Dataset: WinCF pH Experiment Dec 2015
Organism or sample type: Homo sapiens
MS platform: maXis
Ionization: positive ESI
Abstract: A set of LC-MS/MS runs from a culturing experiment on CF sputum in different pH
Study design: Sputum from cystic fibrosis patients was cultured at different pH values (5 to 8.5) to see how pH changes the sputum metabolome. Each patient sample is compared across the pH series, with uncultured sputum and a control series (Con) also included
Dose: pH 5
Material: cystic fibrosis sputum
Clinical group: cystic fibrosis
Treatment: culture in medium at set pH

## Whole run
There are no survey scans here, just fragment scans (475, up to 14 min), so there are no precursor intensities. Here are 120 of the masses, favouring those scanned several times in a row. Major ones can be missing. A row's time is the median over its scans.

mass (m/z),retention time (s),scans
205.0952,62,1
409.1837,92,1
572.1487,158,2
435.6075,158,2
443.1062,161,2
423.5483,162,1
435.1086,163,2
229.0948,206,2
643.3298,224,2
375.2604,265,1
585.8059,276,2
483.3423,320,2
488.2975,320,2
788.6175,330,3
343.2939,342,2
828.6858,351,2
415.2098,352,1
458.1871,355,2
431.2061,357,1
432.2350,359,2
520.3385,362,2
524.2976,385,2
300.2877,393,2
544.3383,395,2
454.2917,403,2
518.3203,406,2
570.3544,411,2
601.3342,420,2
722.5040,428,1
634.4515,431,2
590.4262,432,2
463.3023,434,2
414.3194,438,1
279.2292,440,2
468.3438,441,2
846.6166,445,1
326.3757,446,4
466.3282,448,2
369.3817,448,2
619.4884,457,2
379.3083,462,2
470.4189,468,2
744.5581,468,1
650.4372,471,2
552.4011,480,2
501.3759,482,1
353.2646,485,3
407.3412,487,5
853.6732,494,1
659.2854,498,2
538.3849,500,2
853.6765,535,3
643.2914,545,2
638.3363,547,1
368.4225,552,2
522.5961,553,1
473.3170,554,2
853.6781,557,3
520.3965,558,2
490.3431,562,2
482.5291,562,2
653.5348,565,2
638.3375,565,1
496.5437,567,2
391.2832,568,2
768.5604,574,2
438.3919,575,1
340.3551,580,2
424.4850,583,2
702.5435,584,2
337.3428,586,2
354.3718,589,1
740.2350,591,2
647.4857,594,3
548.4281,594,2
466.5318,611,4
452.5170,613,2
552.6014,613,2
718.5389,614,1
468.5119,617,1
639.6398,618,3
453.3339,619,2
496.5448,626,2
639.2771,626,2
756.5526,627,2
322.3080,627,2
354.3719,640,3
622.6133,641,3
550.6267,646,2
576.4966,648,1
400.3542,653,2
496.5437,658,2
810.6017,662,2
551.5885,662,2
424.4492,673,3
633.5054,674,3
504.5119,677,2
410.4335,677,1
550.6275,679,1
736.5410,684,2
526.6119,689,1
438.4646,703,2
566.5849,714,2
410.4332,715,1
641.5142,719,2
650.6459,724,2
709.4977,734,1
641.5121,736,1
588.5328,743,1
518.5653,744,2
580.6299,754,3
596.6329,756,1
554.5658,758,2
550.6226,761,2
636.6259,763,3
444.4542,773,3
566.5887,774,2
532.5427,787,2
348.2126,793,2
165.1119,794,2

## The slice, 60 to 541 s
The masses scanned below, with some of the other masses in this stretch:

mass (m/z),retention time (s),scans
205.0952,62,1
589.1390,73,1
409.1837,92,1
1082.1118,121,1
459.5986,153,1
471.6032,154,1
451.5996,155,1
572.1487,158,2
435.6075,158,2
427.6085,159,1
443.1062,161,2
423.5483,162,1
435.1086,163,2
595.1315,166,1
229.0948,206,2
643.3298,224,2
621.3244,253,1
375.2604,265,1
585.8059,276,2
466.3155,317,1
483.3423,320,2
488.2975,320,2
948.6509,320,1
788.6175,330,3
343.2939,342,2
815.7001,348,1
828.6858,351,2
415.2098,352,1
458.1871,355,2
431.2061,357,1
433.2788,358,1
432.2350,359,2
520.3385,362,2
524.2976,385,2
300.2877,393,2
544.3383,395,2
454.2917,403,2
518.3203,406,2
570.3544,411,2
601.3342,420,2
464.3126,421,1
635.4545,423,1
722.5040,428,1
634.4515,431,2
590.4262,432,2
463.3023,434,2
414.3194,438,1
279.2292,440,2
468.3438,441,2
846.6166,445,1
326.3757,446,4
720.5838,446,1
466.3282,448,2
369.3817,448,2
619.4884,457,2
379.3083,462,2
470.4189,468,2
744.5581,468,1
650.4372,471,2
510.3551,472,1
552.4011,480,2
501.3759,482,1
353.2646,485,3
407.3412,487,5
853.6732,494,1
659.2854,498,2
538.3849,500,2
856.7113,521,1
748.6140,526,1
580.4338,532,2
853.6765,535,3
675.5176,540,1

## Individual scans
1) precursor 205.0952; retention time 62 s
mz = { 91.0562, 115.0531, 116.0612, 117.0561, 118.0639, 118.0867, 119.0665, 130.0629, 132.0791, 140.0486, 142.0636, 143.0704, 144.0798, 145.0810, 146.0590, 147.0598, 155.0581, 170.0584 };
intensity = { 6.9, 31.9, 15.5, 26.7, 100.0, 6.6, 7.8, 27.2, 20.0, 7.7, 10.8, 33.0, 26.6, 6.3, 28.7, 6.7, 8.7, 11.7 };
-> C11H13N2O2+; most likely C11H12N2O2 as [M+H]+. No structure assigned.
Peak assignments: 115.0531 C9H7+ (loss of C2H6N2O2) | 116.0612 C9H8+• | 117.0561 C8H7N+• | 118.0639 C8H8N+ (loss of C3H5NO2) | 140.0486 C10H6N+ | 142.0636 C10H8N+ (loss of CH5NO2) | 144.0798 C10H10N+ (loss of CH3NO2) | 146.0590 C9H8NO+ (loss of C2H5NO) | 170.0584 C11H8NO+ (loss of H2O + NH3)

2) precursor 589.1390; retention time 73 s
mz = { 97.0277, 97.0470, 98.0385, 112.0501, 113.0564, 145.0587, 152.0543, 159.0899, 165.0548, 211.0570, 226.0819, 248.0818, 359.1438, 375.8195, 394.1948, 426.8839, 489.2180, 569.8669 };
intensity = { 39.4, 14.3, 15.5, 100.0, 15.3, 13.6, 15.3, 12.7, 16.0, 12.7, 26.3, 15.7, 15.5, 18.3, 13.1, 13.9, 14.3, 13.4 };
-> C19H26N8O12P+; most likely C19H25N8O12P as [M+H]+. No structure assigned. A better scan would help confirm this.
Peak assignments: 97.0277 C5H5O2+ | 112.0501 C4H6N3O+ | 152.0543 C4H10NO5+ | 165.0548 C9H9O3+ | 394.1948 C17H26N6O5+•
Possible structures for C19H25N8O12P [M+H]+ (probability): Nc1ccn(C2OC(COP(=O)(O)OC3C(CO)OC(n4cnc5c(=O)[nH]c(N)nc54)C3O)C(O)C2O)c(=O)n1: 19% | Nc1ccn(C2OC(COP(=O)(O)OC3C(O)C(CO)OC3n3cnc4c(=O)[nH]c(N)nc43)C(O)C2O)c(=O)n1: 12% | Nc1ccn(C2OC(CO)C(OP(=O)(O)OCC3OC(n4cnc5c(=O)[nH]c(N)nc54)C(O)C3O)C2O)c(=O)n1: 5% | other: 64%

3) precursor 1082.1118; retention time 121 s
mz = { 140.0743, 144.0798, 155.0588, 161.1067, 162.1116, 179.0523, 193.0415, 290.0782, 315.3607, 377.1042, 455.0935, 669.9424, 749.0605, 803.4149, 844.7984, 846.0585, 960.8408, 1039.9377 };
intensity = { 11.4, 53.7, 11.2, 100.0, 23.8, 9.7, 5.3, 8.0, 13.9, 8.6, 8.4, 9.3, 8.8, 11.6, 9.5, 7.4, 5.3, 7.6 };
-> Low-mass fragments fit 161.1067 C10H13N2+, 144.0798 C10H10N+. Formula: undetermined. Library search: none.

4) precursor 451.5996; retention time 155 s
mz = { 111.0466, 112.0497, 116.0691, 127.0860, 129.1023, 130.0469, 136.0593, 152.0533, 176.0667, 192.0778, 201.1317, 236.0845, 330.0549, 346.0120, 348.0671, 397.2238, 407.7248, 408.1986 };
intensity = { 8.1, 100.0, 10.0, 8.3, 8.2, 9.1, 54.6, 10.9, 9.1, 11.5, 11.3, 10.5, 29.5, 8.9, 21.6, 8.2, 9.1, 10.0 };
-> Low-mass fragments fit 129.1023 C6H13N2O+, 116.0691 C5H10NO2+. Formula: undetermined. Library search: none.

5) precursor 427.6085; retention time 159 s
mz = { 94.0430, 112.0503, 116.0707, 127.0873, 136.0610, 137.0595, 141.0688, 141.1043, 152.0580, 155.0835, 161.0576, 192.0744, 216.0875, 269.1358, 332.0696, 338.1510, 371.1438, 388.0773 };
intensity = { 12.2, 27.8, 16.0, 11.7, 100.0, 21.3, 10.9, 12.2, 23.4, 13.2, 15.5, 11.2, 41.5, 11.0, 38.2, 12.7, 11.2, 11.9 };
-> Low-mass fragments fit 141.0688 C11H9+, 116.0707 C5H10NO2+. Formula: undetermined. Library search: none.

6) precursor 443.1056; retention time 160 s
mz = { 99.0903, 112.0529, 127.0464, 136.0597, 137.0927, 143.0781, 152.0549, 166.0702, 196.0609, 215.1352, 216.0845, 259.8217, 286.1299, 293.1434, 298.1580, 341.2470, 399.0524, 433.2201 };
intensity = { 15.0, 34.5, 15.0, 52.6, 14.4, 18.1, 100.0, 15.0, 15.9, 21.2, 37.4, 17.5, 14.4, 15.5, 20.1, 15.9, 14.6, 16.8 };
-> Low-mass fragments fit 99.0903 C5H11N2+. Formula: undetermined. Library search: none.

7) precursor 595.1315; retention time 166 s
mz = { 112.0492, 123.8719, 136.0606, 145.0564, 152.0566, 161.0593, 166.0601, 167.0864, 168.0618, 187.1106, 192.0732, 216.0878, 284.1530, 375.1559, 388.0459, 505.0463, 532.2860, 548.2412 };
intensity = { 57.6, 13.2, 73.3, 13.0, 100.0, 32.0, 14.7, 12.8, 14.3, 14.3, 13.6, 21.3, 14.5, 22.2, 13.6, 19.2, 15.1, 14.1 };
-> Low-mass fragments fit 112.0492 C4H6N3O+. Formula: undetermined. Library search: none.

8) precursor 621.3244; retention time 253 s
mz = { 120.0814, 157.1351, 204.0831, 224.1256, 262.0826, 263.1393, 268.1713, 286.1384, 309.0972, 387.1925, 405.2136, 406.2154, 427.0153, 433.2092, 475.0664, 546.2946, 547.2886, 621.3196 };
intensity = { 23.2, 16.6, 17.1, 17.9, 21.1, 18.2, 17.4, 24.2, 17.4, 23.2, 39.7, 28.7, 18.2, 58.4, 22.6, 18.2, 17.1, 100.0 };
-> Precursor loses C2H5NO2 to 546.2946. Low-mass fragments fit 120.0814 C8H10N+. Possible markers: 120.0814 (phenylalanine immonium). Formula: undetermined. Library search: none.

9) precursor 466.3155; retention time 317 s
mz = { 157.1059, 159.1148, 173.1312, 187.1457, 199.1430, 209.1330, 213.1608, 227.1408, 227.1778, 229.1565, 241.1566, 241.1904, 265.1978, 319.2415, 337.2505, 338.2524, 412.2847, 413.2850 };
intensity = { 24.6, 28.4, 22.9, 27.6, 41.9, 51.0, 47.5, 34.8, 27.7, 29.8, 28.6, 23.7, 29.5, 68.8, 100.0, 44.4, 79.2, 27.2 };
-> [M+H]+ of C26H43NO6. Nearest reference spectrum glycocholic acid, CC(CCC(=O)NCC(=O)O)C1CCC2C3C(O)CC4CC(O)CCC4(C)C3CC(O)C12C; the fit is partial, so an isomer is as likely. Could also be glycohyocholic acid (CC(CCC(=O)NCC(=O)O)C1CCC2C3C(O)C(O)C4CC(O)CCC4(C)C3CCC12C).
Peak assignments: 173.1312 C13H17+ | 209.1330 C16H17+ | 227.1408 C16H19O+ | 227.1778 C17H23+ | 229.1565 C16H21O+ | 241.1566 C17H21O+ | 319.2415 C24H31+ | 337.2505 C24H33O+ | 412.2847 C26H38NO3+ (loss of 3 H2O)

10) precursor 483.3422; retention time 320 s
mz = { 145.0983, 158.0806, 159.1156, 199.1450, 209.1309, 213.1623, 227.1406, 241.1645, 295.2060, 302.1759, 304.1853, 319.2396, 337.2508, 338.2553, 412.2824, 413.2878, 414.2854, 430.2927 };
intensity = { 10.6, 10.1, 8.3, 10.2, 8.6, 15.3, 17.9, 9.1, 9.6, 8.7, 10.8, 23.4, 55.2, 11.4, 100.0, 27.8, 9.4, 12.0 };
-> Elutes with scan 9, and the two masses fit one molecule, C26H43NO6, as [M+H]+ there and [M+NH4]+ here. Tentatively glycocholic acid, CC(CCC(=O)NCC(=O)O)C1CCC2C3C(O)CC4CC(O)CCC4(C)C3CC(O)C12C (C26H43NO6, [M+NH4]+).
Peak assignments: 158.0806 C7H12NO3+ | 159.1156 C12H15+ | 209.1309 C16H17+ | 213.1623 C16H21+ | 227.1406 C16H19O+ | 319.2396 C24H31+ | 337.2508 C24H33O+ | 412.2824 C26H38NO3+ | 430.2927 C26H40NO4+ (loss of 2 H2O + NH3)
Possible structures for C26H43NO6 [M+NH4]+ (probability): glycocholic acid, CC(CCC(=O)NCC(=O)O)C1CCC2C3C(O)CC4CC(O)CCC4(C)C3CC(O)C12C: 64% | CC(CCC(=O)NCC(=O)O)C1CCC2C3(O)CCC4CC(O)CCC4(C)C3CC(O)C12C: 4% | glycohyocholic acid, CC(CCC(=O)NCC(=O)O)C1CCC2C3C(O)C(O)C4CC(O)CCC4(C)C3CCC12C: 3% | other: 29%

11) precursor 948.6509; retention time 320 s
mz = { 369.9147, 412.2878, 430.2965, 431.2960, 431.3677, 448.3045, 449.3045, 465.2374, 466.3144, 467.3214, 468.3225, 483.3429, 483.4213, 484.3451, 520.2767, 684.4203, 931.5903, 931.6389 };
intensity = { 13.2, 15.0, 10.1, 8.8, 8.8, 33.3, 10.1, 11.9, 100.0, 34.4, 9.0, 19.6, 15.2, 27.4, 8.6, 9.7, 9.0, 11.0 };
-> Comes out with scan 9, and the two masses fit one molecule, C26H43NO6, as [M+H]+ there and [2M+NH4]+ here. The ion is then C52H90N3O12+.
Peak assignments: 412.2878 C19H42NO8+ | 431.3677 C32H47+ | 448.3045 C26H42NO5+ | 449.3045 C30H41O3+ | 466.3144 C26H44NO6+ | 467.3214 C23H47O9+ | 483.4213 C33H55O2+ | 484.3451 C23H50NO9+ | 931.6389 C52H89N3O11+•

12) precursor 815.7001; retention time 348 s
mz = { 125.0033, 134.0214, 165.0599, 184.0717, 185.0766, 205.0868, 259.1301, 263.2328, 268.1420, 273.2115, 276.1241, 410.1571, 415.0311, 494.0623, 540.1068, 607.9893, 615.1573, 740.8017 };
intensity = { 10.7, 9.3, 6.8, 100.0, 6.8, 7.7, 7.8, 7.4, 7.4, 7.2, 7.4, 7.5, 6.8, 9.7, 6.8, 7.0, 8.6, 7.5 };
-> Tentatively the lipid SM 42:1;O2 (C47H95N2O6P, [M+H]+). A better scan would help confirm this.
Peak assignments: 263.2328 C13H31N2O3+

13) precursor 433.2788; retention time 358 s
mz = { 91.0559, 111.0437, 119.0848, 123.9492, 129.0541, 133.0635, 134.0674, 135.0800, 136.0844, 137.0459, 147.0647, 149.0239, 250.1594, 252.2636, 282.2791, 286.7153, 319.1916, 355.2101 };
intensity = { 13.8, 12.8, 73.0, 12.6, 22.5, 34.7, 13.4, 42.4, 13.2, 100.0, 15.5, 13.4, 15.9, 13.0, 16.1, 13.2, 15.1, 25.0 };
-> Low-mass fragments fit 119.0848 C9H11+. Formula: undetermined. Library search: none.

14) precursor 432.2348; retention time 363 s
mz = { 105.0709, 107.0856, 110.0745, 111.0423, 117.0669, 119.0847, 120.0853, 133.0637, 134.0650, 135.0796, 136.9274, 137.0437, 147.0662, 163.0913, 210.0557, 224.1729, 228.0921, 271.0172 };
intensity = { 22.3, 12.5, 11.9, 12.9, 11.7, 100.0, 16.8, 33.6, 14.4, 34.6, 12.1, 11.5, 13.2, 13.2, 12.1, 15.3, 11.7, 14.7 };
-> Ion formula C24H34NO6+; adduct and structure open.
Peak assignments: 107.0856 C8H11+ | 119.0847 C9H11+ | 133.0637 C9H9O+ | 135.0796 C9H11O+ | 137.0437 C4H9O5+ | 147.0662 C9H9NO+• | 228.0921 C18H12+•

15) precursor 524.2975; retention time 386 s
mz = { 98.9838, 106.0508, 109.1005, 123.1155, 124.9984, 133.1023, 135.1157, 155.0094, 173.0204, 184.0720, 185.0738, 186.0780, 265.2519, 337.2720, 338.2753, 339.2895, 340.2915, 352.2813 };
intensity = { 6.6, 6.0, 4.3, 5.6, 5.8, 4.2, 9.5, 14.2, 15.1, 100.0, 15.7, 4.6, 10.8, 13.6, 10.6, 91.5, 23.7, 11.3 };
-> Lipid LPS 18:1 (C24H46NO9P, [M+H]+); chains and positions are not fixed.
Peak assignments: 98.9838 H4O4P+ | 109.1005 C8H13+ | 123.1155 C9H15+ | 124.9984 C2H6O4P+ | 135.1157 C10H15+ | 155.0094 C3H8O5P+ | 173.0204 C3H10O6P+ | 265.2519 C18H33O+ | 337.2720 C21H37O3+ | 339.2895 C21H39O3+ | 352.2813 C21H38NO3+

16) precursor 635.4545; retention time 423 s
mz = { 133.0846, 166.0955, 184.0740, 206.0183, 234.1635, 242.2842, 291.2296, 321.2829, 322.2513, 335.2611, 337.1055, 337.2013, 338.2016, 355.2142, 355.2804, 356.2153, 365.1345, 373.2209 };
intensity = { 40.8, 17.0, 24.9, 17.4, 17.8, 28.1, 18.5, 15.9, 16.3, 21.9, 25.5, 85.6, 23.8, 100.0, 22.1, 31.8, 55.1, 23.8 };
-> Tentative composition C33H64NO10+. The selected precursor is its M+1 isotope peak.

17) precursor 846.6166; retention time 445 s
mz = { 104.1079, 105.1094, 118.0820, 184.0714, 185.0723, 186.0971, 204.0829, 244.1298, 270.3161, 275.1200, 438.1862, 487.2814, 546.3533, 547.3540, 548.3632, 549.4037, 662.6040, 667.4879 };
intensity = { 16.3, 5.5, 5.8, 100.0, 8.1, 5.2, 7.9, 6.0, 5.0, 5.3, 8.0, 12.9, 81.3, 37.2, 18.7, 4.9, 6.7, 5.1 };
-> Tentative composition C46H89NO10P+. Class: Glycerophospholipids.
Peak assignments: 244.1298 C8H23NO5P+ | 270.3161 C18H40N+ | 487.2814 C25H44O7P+ | 546.3533 C28H53NO7P+ | 662.6040 C42H80NO4+ | 667.4879 C35H72O9P+

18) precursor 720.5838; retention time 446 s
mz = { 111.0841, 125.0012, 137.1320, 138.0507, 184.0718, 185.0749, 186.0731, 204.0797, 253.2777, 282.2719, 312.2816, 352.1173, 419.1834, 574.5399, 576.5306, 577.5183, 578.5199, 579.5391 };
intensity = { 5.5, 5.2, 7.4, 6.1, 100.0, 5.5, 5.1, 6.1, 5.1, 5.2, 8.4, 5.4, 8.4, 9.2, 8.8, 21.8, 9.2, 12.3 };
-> ether phosphatidylcholine; PC O-32:0; C40H82NO7P; [M+H]+.
Peak assignments: 137.1320 C10H17+ | 576.5306 C37H70NO3+ | 577.5183 C37H69O4+

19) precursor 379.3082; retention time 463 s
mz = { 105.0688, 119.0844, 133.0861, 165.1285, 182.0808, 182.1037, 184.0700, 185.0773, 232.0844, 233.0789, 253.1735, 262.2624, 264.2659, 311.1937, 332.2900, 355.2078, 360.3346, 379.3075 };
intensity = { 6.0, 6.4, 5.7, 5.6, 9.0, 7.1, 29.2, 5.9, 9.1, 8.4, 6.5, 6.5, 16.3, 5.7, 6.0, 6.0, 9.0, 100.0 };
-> Low-mass fragments fit 133.0861 C6H13O3+, 119.0844 C9H11+. Possible markers: 133.0861 (polyethylene glycol unit). Formula: undetermined. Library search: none.

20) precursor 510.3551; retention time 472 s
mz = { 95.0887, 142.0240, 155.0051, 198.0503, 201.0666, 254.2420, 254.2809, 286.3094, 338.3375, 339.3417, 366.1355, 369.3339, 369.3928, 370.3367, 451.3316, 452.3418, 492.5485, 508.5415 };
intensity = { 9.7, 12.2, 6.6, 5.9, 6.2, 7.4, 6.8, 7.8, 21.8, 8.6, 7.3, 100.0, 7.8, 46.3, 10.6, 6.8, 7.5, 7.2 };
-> Level 3: LPE 20:0 | C25H52NO7P | [M+H]+. The spectrum gives chain length, not branching or attachment site.
Peak assignments: 201.0666 C9H14O3P+ | 286.3094 C18H40NO+ | 369.3339 C23H45O3+

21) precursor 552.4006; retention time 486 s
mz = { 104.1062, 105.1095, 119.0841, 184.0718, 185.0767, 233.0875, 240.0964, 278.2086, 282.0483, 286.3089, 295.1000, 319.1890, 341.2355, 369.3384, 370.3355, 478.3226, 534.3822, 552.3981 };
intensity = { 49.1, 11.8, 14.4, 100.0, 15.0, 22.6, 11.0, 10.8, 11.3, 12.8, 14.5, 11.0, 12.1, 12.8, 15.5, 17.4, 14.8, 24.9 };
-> [M+H]+ of LPC 20:0, C28H58NO7P (rule-based lipid annotation). Branching and the place of the chain on the backbone are not determined.
Peak assignments: 104.1062 C5H14NO+ | 119.0841 C9H11+ | 278.2086 C17H28NO2+ | 286.3089 C18H40NO+ | 369.3384 C26H43N+• | 552.3981 C28H59NO7P+ precursor

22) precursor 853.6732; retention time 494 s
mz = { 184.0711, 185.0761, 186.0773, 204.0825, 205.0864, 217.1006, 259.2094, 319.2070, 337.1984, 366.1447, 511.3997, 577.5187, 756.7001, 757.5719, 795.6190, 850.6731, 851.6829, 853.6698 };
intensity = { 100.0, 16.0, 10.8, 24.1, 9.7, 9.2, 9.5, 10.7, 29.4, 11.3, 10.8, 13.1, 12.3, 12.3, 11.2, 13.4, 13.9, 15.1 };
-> Tentative composition C49H94N2O7P+.
Peak assignments: 217.1006 C17H13+ | 366.1447 C18H25NO5P+ | 757.5719 C46H80NO5P+• | 795.6190 C47H88O7P+ (loss of C2H6N2) | 853.6698 C49H94N2O7P+ precursor

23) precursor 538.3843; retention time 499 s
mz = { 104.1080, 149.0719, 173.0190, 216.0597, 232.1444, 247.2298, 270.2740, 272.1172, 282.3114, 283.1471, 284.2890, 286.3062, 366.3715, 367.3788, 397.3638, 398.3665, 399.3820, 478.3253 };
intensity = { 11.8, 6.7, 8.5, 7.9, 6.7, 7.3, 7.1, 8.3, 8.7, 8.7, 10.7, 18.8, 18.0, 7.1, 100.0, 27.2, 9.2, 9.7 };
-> Ion formula C27H57NO7P+; adduct and structure open.
Peak assignments: 366.3715 C24H48NO+ | 397.3638 C25H49O3+ | 399.3820 C25H51O3+ | 478.3253 C24H49NO6P+ (loss of C3H8O)

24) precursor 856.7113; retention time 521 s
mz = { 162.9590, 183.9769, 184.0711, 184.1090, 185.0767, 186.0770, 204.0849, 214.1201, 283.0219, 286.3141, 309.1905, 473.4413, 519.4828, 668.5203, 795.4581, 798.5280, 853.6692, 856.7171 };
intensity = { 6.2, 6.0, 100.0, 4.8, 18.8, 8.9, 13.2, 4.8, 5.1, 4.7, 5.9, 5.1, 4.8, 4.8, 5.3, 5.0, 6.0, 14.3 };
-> Tentative composition C50H99NO7P+.
Peak assignments: 184.1090 C6H19NO3P+ | 214.1201 C7H21NO4P+ | 856.7171 C50H99NO7P+ precursor

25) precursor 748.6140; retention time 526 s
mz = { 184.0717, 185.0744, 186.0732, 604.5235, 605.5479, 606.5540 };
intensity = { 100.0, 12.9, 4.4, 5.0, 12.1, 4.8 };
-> Level 3: PC O-34:0 | C42H86NO7P | [M+H]+.
Peak assignments: 605.5479 C39H73O4+

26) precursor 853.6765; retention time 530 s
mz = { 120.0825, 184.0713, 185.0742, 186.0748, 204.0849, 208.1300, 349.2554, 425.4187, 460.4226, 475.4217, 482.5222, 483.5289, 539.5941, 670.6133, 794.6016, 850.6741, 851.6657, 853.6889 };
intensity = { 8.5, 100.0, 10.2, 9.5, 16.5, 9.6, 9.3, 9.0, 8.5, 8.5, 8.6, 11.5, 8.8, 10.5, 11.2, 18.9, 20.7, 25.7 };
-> Tentative composition C49H94N2O7P+.
Peak assignments: 794.6016 C46H85NO7P+ (loss of C3H9N)

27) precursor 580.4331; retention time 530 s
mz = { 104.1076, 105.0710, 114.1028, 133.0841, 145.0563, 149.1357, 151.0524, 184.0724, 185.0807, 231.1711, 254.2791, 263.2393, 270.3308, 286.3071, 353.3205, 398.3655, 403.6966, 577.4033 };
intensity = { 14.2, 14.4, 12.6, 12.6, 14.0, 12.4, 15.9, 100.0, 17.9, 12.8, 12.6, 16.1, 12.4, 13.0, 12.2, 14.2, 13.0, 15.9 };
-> lysophosphatidylcholine; LPC 22:0; C30H62NO7P; [M+H]+.
Peak assignments: 104.1076 C5H14NO+ | 151.0524 C5H12O3P+ | 185.0807 C9H13O4+

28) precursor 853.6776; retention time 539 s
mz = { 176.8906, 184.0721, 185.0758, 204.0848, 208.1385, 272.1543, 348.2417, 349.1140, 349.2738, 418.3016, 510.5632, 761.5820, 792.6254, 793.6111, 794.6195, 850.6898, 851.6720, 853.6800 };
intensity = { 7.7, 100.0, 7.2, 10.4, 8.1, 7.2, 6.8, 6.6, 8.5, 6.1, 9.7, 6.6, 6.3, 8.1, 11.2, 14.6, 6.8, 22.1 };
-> Tentative composition C49H94N2O7P+.
Peak assignments: 761.5820 C46H82O6P+ | 792.6254 C47H87NO6P+ (loss of C2H7NO) | 793.6111 C47H86O7P+ (loss of C2H8N2) | 794.6195 C47H87O7P+• | 853.6800 C49H94N2O7P+ precursor

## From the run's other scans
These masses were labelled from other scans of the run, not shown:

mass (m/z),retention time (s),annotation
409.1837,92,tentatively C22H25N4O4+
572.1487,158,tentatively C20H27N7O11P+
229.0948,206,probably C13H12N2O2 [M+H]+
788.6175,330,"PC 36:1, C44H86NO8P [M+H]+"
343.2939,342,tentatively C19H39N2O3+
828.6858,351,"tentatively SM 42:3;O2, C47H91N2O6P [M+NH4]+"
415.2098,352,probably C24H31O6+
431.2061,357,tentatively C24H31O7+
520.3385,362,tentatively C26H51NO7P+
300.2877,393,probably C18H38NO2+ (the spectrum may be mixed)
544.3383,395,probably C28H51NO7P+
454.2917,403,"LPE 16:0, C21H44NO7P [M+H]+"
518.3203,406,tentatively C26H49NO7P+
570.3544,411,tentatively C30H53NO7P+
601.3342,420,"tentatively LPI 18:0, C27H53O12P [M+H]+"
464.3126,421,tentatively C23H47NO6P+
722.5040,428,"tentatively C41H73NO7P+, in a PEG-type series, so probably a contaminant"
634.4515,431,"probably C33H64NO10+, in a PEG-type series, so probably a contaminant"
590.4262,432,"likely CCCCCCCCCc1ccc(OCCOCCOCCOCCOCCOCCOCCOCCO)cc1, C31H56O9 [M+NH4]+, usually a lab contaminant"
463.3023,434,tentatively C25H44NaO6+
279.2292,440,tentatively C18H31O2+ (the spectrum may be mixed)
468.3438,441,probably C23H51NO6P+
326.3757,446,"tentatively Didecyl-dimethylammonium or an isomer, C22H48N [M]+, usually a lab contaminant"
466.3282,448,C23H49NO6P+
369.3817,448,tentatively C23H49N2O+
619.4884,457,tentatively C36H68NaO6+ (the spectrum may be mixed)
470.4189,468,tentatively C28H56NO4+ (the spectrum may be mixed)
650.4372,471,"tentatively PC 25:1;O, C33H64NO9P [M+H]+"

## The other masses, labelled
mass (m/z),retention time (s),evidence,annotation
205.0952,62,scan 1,probably C11H12N2O2 [M+H]+
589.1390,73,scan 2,probably C19H25N8O12P [M+H]+
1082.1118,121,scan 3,unassigned
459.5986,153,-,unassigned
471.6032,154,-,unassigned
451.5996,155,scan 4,unassigned
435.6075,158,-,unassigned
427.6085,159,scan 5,unassigned
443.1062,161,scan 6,unassigned
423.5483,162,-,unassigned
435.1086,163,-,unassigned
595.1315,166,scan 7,unassigned
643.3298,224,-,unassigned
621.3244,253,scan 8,unassigned
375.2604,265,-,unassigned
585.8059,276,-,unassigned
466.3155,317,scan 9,"tentatively glycocholic acid or an isomer, C26H43NO6 [M+H]+"
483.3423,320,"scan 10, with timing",probably [M+NH4]+ of the molecule that gives 466.3155 (tentatively glycocholic acid or an isomer)
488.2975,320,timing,probably [M+Na]+ of the molecule that gives 466.3155 (tentatively glycocholic acid or an isomer)
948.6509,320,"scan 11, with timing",probably [2M+NH4]+ of the molecule that gives 466.3155 (tentatively glycocholic acid or an isomer)
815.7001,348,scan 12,"tentatively SM 42:1;O2, C47H95N2O6P [M+H]+"
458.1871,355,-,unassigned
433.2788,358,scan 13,unassigned
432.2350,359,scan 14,C24H34NO6+
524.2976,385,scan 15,"LPS 18:1, C24H46NO9P [M+H]+"
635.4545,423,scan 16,perhaps an isotope peak of C33H64NO10+
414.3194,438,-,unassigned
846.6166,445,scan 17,tentatively C46H89NO10P+
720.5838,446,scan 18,"PC O-32:0, C40H82NO7P [M+H]+"
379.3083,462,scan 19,unassigned
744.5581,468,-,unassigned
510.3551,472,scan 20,"LPE 20:0, C25H52NO7P [M+H]+"
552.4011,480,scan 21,"LPC 20:0, C28H58NO7P [M+H]+"
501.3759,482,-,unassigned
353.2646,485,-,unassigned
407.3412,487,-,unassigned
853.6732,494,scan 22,tentatively C49H94N2O7P+
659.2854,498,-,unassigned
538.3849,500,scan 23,C27H57NO7P+
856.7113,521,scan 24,tentatively C50H99NO7P+
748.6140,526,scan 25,"PC O-34:0, C42H86NO7P [M+H]+"
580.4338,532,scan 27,"LPC 22:0, C30H62NO7P [M+H]+"
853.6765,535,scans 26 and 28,tentatively C49H94N2O7P+
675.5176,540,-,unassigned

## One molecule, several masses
- At 317 s, 4 masses probably come from one molecule, tentatively glycocholic acid or an isomer (C26H43NO6): 466.3155 [M+H]+, 488.2975 [M+Na]+, 483.3423 [M+NH4]+ and 948.6509 [2M+NH4]+.